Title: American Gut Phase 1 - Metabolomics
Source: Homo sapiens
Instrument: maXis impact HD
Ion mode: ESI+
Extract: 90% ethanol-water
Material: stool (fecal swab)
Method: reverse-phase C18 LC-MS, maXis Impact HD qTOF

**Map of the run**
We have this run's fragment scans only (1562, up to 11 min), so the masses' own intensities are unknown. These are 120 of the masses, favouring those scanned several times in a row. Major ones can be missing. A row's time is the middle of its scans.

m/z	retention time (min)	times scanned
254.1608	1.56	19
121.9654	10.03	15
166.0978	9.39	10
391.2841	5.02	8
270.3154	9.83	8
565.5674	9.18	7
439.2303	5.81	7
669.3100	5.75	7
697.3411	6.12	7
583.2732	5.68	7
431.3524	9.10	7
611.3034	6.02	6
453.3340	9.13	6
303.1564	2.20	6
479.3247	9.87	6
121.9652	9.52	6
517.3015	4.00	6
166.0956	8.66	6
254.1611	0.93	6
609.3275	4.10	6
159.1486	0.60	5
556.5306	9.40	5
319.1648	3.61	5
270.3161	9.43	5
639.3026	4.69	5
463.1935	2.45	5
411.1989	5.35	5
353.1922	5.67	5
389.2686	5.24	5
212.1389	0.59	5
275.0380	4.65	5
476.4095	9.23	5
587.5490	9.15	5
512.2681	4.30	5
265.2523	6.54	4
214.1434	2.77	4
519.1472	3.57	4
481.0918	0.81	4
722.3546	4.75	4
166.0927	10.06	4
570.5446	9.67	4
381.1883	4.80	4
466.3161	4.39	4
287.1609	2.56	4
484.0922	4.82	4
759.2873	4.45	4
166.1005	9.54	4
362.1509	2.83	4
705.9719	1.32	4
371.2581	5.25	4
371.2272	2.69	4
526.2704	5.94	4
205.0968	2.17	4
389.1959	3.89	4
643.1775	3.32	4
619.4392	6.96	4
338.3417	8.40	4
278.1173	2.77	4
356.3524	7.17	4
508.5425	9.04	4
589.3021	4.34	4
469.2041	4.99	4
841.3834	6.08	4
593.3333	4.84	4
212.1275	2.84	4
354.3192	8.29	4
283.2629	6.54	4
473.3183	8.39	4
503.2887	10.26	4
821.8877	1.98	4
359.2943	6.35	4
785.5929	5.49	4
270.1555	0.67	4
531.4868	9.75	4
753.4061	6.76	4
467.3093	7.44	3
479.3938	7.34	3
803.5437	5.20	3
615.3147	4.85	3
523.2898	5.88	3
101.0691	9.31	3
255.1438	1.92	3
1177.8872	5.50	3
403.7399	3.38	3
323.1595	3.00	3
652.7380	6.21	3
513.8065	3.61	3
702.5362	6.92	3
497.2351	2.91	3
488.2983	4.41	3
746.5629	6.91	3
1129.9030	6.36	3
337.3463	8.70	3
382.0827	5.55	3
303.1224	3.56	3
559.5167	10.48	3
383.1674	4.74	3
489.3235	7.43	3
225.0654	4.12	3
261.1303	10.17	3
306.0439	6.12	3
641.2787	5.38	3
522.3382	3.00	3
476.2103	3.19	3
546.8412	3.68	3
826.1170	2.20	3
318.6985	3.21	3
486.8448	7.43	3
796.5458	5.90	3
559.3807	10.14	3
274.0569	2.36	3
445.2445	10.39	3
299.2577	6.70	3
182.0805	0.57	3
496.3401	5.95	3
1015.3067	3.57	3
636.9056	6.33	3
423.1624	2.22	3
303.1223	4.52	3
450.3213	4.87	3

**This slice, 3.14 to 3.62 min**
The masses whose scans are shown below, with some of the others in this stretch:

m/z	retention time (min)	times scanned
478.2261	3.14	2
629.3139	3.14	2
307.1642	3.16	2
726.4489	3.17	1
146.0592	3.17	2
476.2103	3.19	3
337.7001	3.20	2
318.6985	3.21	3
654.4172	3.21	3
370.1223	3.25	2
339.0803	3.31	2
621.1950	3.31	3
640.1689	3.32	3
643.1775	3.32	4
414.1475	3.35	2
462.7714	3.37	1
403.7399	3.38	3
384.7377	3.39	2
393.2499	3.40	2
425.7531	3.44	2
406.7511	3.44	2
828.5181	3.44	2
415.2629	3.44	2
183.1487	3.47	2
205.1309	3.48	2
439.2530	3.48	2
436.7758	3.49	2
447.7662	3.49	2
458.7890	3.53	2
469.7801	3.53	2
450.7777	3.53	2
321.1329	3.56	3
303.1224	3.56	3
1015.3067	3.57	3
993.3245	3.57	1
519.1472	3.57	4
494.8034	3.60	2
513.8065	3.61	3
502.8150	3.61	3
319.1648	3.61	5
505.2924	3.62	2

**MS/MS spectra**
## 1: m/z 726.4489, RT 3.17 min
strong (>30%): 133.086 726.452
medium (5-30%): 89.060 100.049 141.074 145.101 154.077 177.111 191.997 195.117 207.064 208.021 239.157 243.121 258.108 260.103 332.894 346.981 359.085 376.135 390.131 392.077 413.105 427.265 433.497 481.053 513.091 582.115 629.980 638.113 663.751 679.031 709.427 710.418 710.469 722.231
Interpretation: Small ions: 145.101 C11H13+, 133.086 C6H13O3+, 100.049 C3H6N3O+, 89.060 C4H9O2+. Formula: undetermined. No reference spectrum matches.

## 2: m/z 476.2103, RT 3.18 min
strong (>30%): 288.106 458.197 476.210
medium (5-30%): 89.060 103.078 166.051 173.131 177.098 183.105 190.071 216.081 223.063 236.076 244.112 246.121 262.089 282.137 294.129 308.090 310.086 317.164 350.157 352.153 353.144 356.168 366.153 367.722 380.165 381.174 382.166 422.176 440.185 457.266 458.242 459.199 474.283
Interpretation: Mass differences fit H2O to 458.197, 3 H2O to 422.176. Small ions: 173.131 C13H17+, 89.060 C4H9O2+. Formula: undetermined. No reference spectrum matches.

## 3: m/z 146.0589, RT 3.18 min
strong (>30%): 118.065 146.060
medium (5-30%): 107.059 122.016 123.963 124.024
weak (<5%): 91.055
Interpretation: Composition C9H8NO+; not identified further. A better scan would help confirm this.
Assigned peaks:
- 118.065 C8H8N+ loss of CO
- 146.060 C9H8NO+ precursor

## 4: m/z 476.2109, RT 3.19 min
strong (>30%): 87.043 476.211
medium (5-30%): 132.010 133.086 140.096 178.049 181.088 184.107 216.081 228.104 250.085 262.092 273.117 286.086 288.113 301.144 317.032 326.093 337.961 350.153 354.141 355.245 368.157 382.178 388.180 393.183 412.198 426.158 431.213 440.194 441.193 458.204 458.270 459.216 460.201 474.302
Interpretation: Small ions: 133.086 C6H13O3+, 87.043 C4H7O2+. Formula: undetermined. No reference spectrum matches.

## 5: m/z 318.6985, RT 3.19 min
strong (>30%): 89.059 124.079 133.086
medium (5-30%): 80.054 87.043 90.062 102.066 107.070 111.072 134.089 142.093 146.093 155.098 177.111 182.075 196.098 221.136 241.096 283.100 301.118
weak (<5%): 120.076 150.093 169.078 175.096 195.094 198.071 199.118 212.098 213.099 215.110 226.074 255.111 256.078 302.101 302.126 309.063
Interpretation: Small ions: 107.070 C4H11O3+, 89.059 C4H9O2+, 87.043 C4H7O2+. Formula: undetermined. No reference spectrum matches.

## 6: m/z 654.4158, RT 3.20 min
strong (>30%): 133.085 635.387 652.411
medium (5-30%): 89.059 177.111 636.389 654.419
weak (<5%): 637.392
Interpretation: [M+NH4]+ of C28H58O15, probably HO-PEG14-OH, OCCOCCOCCOCCOCCOCCOCCOCCOCCOCCOCCOCCOCCOCCO. The selected precursor is its M+2 isotope peak.

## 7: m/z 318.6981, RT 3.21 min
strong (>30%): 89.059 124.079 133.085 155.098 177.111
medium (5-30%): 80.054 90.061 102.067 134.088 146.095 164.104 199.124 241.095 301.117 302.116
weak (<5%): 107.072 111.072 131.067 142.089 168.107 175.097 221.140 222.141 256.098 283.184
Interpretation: Small ions: 89.059 C4H9O2+. Formula: undetermined. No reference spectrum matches.

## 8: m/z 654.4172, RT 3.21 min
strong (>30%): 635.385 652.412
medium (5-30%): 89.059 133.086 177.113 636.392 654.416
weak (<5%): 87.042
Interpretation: [M+NH4]+ of C28H58O15, probably HO-PEG14-OH, OCCOCCOCCOCCOCCOCCOCCOCCOCCOCCOCCOCCOCCOCCO. The selected precursor is its M+2 isotope peak.

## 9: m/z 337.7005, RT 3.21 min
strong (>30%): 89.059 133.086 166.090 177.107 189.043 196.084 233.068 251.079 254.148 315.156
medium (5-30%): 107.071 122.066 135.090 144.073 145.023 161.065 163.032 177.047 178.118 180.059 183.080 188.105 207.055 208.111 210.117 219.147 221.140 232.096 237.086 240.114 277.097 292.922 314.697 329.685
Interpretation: Small ions: 107.071 C4H11O3+, 89.059 C4H9O2+. Formula: undetermined. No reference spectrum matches.

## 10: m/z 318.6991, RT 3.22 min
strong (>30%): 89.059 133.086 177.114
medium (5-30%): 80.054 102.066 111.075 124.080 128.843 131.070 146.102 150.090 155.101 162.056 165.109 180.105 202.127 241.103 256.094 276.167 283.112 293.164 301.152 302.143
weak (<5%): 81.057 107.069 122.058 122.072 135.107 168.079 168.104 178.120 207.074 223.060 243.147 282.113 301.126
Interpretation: Small ions: 102.066 C3H8N3O+, 89.059 C4H9O2+. Formula: undetermined. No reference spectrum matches.

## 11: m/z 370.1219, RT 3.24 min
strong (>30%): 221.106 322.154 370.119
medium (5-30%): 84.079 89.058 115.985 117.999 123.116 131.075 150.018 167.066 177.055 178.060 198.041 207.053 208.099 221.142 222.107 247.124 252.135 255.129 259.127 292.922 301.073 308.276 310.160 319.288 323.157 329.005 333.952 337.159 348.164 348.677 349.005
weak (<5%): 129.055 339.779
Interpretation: Composition C19H20N3O3S+; not identified further. A better scan would help confirm this.

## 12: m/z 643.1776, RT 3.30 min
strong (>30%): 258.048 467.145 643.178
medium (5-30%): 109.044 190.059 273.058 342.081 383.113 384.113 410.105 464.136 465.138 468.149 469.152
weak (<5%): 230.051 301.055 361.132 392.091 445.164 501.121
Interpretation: [M+Na]+ of C26H29FN6O11; a weak lead is Cc1nnc(C(=O)NC(C)(C)c2nc(C(=O)NCc3ccc(F)cc3)c(OC3OC(C(=O)O)C(O)C(O)C3O)c(=O)n2C)o1 or something close to it. A better scan would help confirm this.
Assigned peaks:
- 109.044 C7H6F+
- 643.178 C26H29FN6NaO11+ precursor

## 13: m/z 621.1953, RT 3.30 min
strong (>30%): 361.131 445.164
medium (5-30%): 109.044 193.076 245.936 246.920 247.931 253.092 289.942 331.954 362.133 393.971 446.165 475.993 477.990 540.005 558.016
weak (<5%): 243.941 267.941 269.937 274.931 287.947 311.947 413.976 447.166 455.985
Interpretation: Elutes with scan 12, and the two masses fit one molecule, C26H29FN6O11, as [M+Na]+ there and [M+H]+ here. [M+H]+ of C26H29FN6O11; a weak lead is Cc1nnc(C(=O)NC(C)(C)c2nc(C(=O)NCc3ccc(F)cc3)c(OC3OC(C(=O)O)C(O)C(O)C3O)c(=O)n2C)o1 or something close to it. Another ion of the same compound would help confirm this.
Assigned peaks:
- 109.044 C7H6F+

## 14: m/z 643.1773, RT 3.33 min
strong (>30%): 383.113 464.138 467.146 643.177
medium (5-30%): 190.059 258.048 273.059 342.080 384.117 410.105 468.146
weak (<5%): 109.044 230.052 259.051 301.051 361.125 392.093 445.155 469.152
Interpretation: [M+Na]+ of C26H29FN6O11; a weak lead is Cc1nnc(C(=O)NC(C)(C)c2nc(C(=O)NCc3ccc(F)cc3)c(OC3OC(C(=O)O)C(O)C(O)C3O)c(=O)n2C)o1 or something close to it.
Assigned peaks:
- 109.044 C7H6F+
- 643.177 C26H29FN6NaO11+ precursor

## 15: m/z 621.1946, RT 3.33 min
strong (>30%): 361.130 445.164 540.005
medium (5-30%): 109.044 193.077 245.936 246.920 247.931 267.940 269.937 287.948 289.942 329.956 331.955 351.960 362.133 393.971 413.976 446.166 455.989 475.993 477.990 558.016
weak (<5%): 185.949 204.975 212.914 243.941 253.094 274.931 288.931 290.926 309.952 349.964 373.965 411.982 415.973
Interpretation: Elutes with scan 12, and together they fit one molecule, C26H29FN6O11, as [M+Na]+ there and [M+H]+ here. [M+H]+ of C26H29FN6O11; a weak lead is Cc1nnc(C(=O)NC(C)(C)c2nc(C(=O)NCc3ccc(F)cc3)c(OC3OC(C(=O)O)C(O)C(O)C3O)c(=O)n2C)o1 or something close to it. Another ion of the same compound would help confirm this.
Assigned peaks:
- 109.044 C7H6F+
- 193.077 C10H10FN2O+
- 253.094 C7H14FN4O5+

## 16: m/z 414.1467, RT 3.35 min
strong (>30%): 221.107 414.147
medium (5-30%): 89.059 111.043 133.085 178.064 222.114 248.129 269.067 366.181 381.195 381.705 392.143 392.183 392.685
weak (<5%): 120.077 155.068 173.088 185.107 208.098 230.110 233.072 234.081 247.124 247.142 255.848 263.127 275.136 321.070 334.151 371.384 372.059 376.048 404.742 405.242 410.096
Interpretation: Ion C21H24N3O4S+, likely [M+H]+ of C21H23N3O4S; structure open.

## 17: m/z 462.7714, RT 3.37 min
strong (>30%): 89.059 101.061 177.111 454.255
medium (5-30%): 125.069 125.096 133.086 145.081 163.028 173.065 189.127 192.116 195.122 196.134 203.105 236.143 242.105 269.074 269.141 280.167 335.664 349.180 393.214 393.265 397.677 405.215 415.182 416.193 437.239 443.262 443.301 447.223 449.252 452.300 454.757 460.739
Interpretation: Small ions: 133.086 C6H13O3+, 125.096 C8H13O+, 89.059 C4H9O2+. Formula: undetermined. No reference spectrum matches.

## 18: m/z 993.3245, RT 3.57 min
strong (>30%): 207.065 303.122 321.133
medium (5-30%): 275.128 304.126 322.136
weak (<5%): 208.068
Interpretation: [2M+H]+ of C23H28O12; a weak lead is mycophenolic acid acyl glucuronide, COc1c(C)c2c(c(O)c1CC=C(C)CCC(=O)OC1OC(C(=O)O)C(O)C(O)C1O)C(=O)OC2 or something close to it. Another ion of the same compound would help confirm this.
Assigned peaks:
- 207.065 C11H11O4+
- 275.128 C16H19O4+
- 303.122 C17H19O5+
- 321.133 C17H21O6+

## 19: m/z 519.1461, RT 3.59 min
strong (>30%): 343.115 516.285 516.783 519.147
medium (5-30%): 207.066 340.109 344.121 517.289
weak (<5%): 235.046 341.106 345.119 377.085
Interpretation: Ion C23H28NaO12+, likely [M+Na]+ of C23H28O12; structure open.

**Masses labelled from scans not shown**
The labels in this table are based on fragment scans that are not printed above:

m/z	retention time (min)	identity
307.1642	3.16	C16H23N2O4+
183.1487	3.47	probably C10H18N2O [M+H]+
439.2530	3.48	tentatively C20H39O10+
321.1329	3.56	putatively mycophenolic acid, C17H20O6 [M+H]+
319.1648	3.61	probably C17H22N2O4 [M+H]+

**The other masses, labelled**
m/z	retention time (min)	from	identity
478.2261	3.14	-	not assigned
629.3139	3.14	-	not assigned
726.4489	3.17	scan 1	not assigned
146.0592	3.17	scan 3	probably C9H8NO+
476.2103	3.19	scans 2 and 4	not assigned
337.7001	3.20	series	likely an ethoxylated polymer, one of a series 44.026 Da apart in neutral mass
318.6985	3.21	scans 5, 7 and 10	not assigned
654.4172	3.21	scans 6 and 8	perhaps an isotope peak of C28H62NO15+, in a PEG-type series, so probably a contaminant
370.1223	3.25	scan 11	probably C19H20N3O3S+
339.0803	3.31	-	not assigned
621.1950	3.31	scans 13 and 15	tentatively Cc1nnc(C(=O)NC(C)(C)c2nc(C(=O)NCc3ccc(F)cc3)c(OC3OC(C(=O)O)C(O)C(O)C3O)c(=O)n2C)o1 or an isomer, C26H29FN6O11 [M+H]+
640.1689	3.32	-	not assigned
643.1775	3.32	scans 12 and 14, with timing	probably [M+Na]+ of the molecule that gives 621.1950 (C26H29FN6O11)
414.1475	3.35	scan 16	probably C21H23N3O4S [M+H]+
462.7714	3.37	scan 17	not assigned
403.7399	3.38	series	likely an ethoxylated polymer, one of a series 44.026 Da apart in neutral mass
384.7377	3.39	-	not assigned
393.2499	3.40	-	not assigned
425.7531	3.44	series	likely an ethoxylated polymer, one of a series 44.026 Da apart in neutral mass
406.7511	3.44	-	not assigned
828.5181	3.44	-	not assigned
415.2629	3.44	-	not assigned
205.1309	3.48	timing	probably [M+Na]+ of the molecule that gives 183.1487 (C10H18N2O)
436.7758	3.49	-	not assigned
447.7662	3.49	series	likely an ethoxylated polymer, one of a series 44.026 Da apart in neutral mass
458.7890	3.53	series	likely an ethoxylated polymer, one of a series 44.026 Da apart in neutral mass
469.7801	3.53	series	likely an ethoxylated polymer, one of a series 44.026 Da apart in neutral mass
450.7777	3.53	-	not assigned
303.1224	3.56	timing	probably [M+H-H2O]+ of the molecule that gives 321.1329 (putatively mycophenolic acid)
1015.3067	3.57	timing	probably [2M+Na]+ of the molecule that gives 993.3245 (tentatively mycophenolic acid acyl glucuronide or an isomer)
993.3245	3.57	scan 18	tentatively mycophenolic acid acyl glucuronide or an isomer, C23H28O12 [2M+H]+
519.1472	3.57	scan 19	probably C23H28O12 [M+Na]+
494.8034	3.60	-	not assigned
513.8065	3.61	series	likely an ethoxylated polymer, one of a series 44.026 Da apart in neutral mass
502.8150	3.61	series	likely an ethoxylated polymer, one of a series 44.026 Da apart in neutral mass
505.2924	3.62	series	likely an ethoxylated polymer, one of a series 44.026 Da apart in neutral mass

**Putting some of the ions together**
- At 3.31 min, 2 masses probably come from one molecule, tentatively Cc1nnc(C(=O)NC(C)(C)c2nc(C(=O)NCc3ccc(F)cc3)c(OC3OC(C(=O)O)C(O)C(O)C3O)c(=O)n2C)o1 or an isomer (C26H29FN6O11): 621.1950 [M+H]+ and 643.1775 [M+Na]+.
- At 3.47 min, 2 masses probably come from one molecule, C10H18N2O: 183.1487 [M+H]+ and 205.1309 [M+Na]+.
- At 3.56 min, 2 masses probably come from one molecule, putatively mycophenolic acid (C17H20O6): 321.1329 [M+H]+ and 303.1224 [M+H-H2O]+.
- At 3.57 min, 2 masses probably come from one molecule, tentatively mycophenolic acid acyl glucuronide or an isomer (C23H28O12): 993.3245 [2M+H]+ and 1015.3067 [2M+Na]+.